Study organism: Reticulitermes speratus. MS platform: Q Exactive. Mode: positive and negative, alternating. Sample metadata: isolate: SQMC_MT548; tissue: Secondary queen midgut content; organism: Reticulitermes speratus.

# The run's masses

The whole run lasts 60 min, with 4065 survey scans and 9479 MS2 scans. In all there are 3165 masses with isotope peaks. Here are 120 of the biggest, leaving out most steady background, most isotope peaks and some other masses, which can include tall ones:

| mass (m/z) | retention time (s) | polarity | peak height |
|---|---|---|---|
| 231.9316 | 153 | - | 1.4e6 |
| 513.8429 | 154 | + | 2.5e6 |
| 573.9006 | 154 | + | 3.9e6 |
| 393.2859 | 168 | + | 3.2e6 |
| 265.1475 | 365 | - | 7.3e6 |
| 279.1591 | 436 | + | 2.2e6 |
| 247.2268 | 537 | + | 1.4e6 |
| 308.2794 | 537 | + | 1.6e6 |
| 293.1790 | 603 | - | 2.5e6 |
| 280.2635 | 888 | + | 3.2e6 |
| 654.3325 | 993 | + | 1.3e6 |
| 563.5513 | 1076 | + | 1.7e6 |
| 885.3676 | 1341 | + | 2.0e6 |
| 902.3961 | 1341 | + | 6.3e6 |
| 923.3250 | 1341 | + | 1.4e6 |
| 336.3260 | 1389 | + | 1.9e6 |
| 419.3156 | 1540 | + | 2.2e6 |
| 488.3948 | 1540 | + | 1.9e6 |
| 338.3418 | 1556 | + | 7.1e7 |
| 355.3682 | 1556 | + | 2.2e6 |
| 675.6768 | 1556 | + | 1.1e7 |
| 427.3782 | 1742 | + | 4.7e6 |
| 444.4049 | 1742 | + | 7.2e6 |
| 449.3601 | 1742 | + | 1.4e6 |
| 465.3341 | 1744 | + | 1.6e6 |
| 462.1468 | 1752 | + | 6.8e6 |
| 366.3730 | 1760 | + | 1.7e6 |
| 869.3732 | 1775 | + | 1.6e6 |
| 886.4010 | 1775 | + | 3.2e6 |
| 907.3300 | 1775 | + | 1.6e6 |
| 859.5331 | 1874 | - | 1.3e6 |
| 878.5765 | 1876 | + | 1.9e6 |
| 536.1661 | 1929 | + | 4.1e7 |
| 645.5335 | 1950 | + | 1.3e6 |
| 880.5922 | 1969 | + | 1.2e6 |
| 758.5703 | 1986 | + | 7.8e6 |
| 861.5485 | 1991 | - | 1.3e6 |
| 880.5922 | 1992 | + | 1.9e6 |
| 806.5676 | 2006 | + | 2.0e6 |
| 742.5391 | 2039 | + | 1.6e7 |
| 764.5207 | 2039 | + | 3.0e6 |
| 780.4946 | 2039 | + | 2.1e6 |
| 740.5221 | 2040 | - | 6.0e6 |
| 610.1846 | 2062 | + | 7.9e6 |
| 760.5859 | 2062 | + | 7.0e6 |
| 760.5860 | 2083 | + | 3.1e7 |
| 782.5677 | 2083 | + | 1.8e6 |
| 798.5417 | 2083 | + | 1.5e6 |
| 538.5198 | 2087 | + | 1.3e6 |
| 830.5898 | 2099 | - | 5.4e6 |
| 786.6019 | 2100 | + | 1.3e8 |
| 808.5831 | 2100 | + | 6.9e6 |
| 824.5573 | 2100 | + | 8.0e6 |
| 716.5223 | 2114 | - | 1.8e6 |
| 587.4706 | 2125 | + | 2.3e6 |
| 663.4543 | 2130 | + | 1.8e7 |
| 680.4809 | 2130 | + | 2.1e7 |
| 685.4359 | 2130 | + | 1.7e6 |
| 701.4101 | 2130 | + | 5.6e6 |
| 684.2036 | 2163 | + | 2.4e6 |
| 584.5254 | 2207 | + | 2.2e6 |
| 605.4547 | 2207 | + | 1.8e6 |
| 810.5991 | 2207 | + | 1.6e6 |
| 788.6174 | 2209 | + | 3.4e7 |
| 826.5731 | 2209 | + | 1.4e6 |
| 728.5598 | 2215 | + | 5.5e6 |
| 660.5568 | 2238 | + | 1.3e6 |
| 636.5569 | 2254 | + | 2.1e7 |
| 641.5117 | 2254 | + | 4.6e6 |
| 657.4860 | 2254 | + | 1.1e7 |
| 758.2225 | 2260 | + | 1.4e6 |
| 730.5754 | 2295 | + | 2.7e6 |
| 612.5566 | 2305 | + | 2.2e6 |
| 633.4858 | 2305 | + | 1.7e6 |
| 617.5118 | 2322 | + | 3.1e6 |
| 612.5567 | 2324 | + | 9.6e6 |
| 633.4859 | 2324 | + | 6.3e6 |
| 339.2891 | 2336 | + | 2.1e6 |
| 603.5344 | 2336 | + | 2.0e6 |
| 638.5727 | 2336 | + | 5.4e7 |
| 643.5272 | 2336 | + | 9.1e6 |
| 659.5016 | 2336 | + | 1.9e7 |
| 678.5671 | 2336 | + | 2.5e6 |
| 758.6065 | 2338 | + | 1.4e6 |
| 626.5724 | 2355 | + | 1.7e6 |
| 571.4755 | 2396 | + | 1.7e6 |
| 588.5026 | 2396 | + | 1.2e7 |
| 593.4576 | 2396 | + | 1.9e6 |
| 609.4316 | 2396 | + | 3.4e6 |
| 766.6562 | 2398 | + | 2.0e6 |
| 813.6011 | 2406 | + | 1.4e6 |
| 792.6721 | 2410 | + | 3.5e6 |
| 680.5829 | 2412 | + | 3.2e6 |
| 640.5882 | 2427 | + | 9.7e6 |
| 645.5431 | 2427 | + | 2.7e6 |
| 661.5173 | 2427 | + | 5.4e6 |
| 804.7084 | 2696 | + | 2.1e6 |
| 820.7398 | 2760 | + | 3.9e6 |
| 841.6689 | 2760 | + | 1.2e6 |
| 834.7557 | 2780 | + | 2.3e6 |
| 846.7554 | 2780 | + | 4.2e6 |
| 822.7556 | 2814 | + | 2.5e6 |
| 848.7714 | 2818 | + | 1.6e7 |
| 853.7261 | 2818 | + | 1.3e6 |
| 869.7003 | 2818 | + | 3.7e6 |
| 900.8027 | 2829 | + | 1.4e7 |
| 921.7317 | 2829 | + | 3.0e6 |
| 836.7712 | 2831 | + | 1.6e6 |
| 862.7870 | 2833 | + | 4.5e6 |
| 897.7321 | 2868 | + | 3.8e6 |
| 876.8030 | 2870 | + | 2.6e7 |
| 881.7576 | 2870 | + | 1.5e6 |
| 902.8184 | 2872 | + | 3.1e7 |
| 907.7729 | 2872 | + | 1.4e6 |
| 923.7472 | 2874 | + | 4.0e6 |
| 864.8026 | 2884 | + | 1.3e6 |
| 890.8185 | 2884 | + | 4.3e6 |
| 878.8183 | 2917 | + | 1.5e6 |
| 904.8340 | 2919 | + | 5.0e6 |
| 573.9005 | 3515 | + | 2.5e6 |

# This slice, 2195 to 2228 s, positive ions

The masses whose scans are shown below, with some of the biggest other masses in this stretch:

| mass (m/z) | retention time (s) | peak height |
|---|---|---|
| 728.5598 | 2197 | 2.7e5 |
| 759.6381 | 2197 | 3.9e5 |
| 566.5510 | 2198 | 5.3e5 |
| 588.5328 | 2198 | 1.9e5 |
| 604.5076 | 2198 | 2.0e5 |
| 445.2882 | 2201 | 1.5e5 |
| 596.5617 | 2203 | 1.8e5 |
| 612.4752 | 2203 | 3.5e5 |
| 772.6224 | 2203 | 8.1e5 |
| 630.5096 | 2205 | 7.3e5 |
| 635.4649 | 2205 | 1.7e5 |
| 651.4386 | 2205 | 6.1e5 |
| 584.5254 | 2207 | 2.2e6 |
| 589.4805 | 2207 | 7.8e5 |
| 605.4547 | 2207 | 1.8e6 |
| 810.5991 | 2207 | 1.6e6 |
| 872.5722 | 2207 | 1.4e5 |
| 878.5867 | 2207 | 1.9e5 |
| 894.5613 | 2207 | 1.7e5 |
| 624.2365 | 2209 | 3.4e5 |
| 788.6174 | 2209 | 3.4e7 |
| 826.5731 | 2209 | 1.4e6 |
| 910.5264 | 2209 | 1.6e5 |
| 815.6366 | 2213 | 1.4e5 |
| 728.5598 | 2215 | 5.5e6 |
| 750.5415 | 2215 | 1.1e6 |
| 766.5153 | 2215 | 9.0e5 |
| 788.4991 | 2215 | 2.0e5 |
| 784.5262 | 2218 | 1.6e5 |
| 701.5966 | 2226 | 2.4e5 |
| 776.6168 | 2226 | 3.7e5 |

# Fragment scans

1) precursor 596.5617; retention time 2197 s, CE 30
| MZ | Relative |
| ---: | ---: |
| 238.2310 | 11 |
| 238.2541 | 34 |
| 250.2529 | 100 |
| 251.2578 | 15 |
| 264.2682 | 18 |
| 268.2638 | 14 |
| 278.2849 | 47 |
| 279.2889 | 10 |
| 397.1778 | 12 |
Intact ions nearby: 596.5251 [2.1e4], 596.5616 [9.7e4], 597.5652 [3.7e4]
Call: Probably Cer 37:1;O3, C37H73NO4, as [M+H]+.
Fragment ions: 238.2541 = C16H32N+; 250.2529 = C17H32N+; 268.2638 = C17H34NO+; 278.2849 = C19H36N+

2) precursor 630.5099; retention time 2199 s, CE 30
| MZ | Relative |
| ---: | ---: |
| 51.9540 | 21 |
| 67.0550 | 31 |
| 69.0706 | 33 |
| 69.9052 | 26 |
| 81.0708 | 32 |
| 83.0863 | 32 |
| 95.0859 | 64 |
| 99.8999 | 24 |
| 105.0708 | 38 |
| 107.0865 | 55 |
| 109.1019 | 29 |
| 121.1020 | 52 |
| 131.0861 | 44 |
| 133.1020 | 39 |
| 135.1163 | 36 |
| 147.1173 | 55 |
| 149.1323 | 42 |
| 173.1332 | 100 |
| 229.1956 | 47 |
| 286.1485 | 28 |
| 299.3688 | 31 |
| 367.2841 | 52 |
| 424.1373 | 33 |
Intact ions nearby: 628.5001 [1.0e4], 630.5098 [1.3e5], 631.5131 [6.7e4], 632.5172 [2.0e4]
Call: No confident formula. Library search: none.

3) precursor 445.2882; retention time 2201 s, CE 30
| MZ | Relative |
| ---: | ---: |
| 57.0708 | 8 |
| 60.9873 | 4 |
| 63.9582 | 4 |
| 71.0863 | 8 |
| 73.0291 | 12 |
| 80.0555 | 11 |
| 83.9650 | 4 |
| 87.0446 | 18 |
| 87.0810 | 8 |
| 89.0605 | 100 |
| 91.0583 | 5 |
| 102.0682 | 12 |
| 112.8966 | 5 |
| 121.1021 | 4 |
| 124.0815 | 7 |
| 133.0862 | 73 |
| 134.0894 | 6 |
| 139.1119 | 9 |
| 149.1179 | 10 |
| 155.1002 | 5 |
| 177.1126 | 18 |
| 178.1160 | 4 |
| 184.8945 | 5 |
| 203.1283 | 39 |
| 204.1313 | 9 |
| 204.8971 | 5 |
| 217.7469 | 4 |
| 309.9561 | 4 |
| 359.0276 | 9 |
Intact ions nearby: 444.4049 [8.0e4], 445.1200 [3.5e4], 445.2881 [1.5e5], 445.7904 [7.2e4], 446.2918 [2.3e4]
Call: No confident formula. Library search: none.

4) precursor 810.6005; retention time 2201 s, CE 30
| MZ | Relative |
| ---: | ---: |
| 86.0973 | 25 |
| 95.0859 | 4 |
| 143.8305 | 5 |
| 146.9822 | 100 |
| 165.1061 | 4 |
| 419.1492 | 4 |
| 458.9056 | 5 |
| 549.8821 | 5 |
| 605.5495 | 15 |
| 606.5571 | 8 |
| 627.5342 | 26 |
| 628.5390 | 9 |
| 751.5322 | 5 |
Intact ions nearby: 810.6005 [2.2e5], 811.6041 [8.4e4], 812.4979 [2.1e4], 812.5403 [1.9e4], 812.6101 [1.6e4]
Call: Ion formula probably C46H85NO8P+. Some main peaks are unassigned, so the spectrum may be mixed.

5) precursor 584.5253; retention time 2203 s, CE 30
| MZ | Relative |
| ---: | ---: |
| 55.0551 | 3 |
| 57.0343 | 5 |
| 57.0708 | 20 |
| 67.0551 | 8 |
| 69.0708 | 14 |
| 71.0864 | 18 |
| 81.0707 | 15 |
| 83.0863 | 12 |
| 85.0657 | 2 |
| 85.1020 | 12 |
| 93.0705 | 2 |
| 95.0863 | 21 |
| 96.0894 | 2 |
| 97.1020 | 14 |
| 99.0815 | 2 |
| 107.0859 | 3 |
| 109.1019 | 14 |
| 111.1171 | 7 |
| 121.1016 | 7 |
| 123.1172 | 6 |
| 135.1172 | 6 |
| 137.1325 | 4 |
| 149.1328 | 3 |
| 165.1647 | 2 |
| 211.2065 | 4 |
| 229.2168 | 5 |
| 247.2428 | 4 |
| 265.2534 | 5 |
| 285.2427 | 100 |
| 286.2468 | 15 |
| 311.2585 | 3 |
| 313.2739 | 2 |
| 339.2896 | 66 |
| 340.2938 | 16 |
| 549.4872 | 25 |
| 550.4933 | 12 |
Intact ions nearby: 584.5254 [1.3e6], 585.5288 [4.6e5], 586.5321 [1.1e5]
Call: Level 3: DG 14:0_18:1 | C35H66O5 | [M+NH4]+. Chain lengths come from the fragments; sn-positions and double-bond positions are open.
Fragment ions: 57.0343 = C3H5O+; 57.0708 = C4H9+; 67.0551 = C5H7+; 69.0708 = C5H9+; 71.0864 = C5H11+; 81.0707 = C6H9+; 83.0863 = C6H11+; 85.1020 = C6H13+; 95.0863 = C7H11+; 97.1020 = C7H13+; 109.1019 = C8H13+; 111.1171 = C8H15+; 121.1016 = C9H13+; 123.1172 = C9H15+; 135.1172 = C10H15+; 211.2065 = C14H27O+; 229.2168 = C14H29O2+; 265.2534 = C18H33O+; 285.2427 = C17H33O3+; 339.2896 = C21H39O3+

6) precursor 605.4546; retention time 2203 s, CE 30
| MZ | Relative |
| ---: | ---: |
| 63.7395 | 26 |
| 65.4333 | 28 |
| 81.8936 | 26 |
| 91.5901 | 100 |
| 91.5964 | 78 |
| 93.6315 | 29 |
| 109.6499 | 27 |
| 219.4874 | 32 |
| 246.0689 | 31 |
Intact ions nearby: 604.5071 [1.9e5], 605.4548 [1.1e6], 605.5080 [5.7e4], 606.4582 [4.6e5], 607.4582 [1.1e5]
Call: Appears at about the same time as scan 5, and the two masses fit one molecule, C35H66O5, as [M+NH4]+ there and [M+K]+ here. So this ion is probably C35H66KO5+.

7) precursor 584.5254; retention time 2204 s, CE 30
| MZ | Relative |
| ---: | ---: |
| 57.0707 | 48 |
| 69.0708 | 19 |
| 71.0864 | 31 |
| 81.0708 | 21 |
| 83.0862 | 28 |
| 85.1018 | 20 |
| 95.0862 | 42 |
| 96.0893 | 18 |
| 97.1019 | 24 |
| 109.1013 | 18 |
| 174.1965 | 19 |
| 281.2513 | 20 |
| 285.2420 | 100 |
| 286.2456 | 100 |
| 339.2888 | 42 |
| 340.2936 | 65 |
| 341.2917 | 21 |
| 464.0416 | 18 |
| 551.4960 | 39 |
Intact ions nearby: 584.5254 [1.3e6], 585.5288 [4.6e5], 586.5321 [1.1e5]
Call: The ion is C35H70NO5+.

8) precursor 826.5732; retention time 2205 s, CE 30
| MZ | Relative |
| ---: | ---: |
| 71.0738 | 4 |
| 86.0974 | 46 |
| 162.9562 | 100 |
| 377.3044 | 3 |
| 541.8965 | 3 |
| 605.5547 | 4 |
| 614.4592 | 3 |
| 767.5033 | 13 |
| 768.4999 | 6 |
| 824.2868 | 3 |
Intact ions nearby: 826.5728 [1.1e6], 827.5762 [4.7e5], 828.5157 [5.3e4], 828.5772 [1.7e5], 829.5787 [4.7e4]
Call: Lipid PC 36:1 (C44H86NO8P, [M+K]+); chains and positions are not fixed. This ion alone may not settle the call.
Fragment ions: 86.0974 = C5H12N+; 162.9562 = C2H5KO4P+

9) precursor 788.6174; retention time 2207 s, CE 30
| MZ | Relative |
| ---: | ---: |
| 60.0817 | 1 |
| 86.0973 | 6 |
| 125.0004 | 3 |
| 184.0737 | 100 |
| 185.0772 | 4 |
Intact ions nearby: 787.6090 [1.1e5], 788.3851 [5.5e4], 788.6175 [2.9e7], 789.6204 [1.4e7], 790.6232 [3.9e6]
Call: Elutes with scan 8, and the two masses fit one molecule, C44H86NO8P, as [M+K]+ there and [M+H]+ here. Lipid: PC 36:1 (C44H86NO8P, [M+H]+). Sum composition; the individual chains are not resolved.
Fragment ions: 86.0973 = C5H12N+; 184.0737 = C5H15NO4P+

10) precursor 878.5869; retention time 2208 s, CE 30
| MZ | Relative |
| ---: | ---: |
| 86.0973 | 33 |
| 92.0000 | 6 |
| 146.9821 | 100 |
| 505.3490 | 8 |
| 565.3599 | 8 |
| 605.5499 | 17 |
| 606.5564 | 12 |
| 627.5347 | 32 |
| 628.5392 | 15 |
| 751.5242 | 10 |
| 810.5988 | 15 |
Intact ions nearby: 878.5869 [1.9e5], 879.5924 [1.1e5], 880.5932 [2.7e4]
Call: Ion formula probably C47H86NNaO10P+. This ion alone may not settle the call.
Fragment ions: 86.0973 = C5H12N+; 146.9821 = C2H5NaO4P+; 605.5499 = C37H74NaO4+

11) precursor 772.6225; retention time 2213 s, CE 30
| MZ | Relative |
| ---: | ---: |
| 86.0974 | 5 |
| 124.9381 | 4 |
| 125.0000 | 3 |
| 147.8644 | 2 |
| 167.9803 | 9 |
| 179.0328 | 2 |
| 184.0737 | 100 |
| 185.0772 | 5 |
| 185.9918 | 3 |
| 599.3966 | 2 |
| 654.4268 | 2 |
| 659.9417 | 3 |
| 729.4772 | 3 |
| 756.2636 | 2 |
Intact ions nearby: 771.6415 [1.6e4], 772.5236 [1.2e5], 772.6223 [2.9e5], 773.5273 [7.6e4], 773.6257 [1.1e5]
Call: Level 3: PC O-36:2 | C44H86NO7P | [M+H]+. Sum composition; the individual chains are not resolved.
Fragment ions: 86.0974 = C5H12N+; 184.0737 = C5H15NO4P+

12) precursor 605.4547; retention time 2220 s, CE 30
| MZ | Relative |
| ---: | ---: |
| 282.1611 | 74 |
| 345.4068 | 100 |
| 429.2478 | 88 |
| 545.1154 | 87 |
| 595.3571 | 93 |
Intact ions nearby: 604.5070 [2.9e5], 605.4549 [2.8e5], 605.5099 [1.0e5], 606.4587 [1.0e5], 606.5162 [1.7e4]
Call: This mass peaks at the same time as that of scan 5, and the two masses fit one molecule, C35H66O5, as [M+NH4]+ there and [M+K]+ here. The ion is then C35H66KO5+.

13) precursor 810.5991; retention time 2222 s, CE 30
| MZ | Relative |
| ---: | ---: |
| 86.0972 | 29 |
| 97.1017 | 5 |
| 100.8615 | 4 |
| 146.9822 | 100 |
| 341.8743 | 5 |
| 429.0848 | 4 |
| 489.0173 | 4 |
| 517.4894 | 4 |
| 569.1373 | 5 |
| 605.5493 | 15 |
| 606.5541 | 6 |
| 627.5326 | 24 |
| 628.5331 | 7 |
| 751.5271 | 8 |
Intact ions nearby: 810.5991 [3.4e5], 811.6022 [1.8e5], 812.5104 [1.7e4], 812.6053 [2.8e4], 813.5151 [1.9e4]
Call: This mass peaks at the same time as that of scan 8, and together they fit one molecule, C44H86NO8P, as [M+K]+ there and [M+Na]+ here. Lipid PC 36:1 (C44H86NO8P, [M+Na]+); chains and positions are not fixed. This ion alone may not settle the call.
Fragment ions: 86.0972 = C5H12N+; 97.1017 = C7H13+; 146.9822 = C2H5NaO4P+; 605.5493 = C37H74NaO4+; 627.5326 = C39H72NaO4+; 751.5271 = C41H77NaO8P+ (loss of C3H9N)

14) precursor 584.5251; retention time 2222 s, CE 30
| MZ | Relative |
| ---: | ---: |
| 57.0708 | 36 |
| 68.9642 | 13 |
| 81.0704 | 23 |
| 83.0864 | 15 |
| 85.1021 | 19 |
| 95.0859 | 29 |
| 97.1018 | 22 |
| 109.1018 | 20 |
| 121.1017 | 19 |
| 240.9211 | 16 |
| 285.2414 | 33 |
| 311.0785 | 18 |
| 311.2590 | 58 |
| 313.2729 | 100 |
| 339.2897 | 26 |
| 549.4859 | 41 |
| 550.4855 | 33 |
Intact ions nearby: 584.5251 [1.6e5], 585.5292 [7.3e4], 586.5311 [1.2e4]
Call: The ion is C35H70NO5+. Likely class: Glycerolipids.
Fragment ions: 57.0708 = C4H9+; 81.0704 = C6H9+; 83.0864 = C6H11+; 85.1021 = C6H13+; 95.0859 = C7H11+; 97.1018 = C7H13+; 109.1018 = C8H13+; 121.1017 = C9H13+; 311.2590 = C19H35O3+; 339.2897 = C21H39O3+; 550.4855 = C34H64NO4+

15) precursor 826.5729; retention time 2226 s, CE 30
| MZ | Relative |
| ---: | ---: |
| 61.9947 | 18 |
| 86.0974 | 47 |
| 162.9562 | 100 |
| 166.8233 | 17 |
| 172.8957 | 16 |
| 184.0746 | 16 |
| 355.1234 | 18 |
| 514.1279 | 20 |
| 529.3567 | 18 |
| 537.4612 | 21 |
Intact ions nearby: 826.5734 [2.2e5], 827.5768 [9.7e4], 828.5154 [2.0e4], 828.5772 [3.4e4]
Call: Probably PC 36:1, C44H86NO8P, as [M+K]+. This ion alone may not settle the call.
Fragment ions: 86.0974 = C5H12N+; 162.9562 = C2H5KO4P+

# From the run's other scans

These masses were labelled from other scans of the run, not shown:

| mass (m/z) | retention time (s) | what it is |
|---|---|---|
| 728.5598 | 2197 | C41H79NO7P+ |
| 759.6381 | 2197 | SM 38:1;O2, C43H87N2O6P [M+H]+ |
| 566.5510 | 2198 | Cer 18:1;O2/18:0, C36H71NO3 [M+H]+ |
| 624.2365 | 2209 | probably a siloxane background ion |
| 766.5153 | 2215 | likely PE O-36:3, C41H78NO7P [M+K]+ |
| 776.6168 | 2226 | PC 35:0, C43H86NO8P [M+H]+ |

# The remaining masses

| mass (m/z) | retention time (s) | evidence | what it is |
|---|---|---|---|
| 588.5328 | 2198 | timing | probably [M+Na]+ of the molecule that gives 566.5510 (Cer 18:1;O2/18:0) |
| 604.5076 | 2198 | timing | probably [M+K]+ of the molecule that gives 566.5510 (Cer 18:1;O2/18:0) |
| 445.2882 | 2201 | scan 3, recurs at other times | not assigned (perhaps background, or a peak's tail) |
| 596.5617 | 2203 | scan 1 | likely Cer 37:1;O3, C37H73NO4 [M+H]+ |
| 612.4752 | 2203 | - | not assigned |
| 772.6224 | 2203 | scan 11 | PC O-36:2, C44H86NO7P [M+H]+ |
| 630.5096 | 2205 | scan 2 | not assigned |
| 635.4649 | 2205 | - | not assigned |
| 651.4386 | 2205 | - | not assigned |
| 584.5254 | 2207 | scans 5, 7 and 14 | DG 14:0_18:1, C35H66O5 [M+NH4]+ |
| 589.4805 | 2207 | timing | probably [M+Na]+ of the molecule that gives 584.5254 (DG 14:0_18:1) |
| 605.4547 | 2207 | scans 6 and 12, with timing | probably [M+K]+ of the molecule that gives 584.5254 (DG 14:0_18:1) |
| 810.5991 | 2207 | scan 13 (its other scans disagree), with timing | probably [M+Na]+ of the molecule that gives 788.6174 (PC 36:1) |
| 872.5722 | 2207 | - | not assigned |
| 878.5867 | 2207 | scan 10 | tentatively C47H86NNaO10P+ |
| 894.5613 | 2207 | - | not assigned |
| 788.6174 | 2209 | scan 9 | PC 36:1, C44H86NO8P [M+H]+ |
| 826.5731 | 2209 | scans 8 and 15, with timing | probably [M+K]+ of the molecule that gives 788.6174 (PC 36:1) |
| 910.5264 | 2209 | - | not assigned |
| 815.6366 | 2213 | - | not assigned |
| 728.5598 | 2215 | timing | probably [M+H]+ of the molecule that gives 766.5153 (likely PE O-36:3) |
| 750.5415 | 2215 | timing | probably [M+Na]+ of the molecule that gives 766.5153 (likely PE O-36:3) |
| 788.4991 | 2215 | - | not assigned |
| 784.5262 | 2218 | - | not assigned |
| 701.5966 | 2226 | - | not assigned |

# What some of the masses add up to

- At 2198 s, 3 masses probably come from one molecule, Cer 18:1;O2/18:0 (C36H71NO3): 566.5510 [M+H]+, 588.5328 [M+Na]+ and 604.5076 [M+K]+.
- At 2207 s, 3 masses probably come from one molecule, DG 14:0_18:1 (C35H66O5): 584.5254 [M+NH4]+, 589.4805 [M+Na]+ and 605.4547 [M+K]+.
- At 2209 s, 3 masses probably come from one molecule, PC 36:1 (C44H86NO8P): 788.6174 [M+H]+, 810.5991 [M+Na]+ and 826.5731 [M+K]+.
- At 2215 s, 3 masses probably come from one molecule, likely PE O-36:3 (C41H78NO7P): 766.5153 [M+K]+, 728.5598 [M+H]+ and 750.5415 [M+Na]+.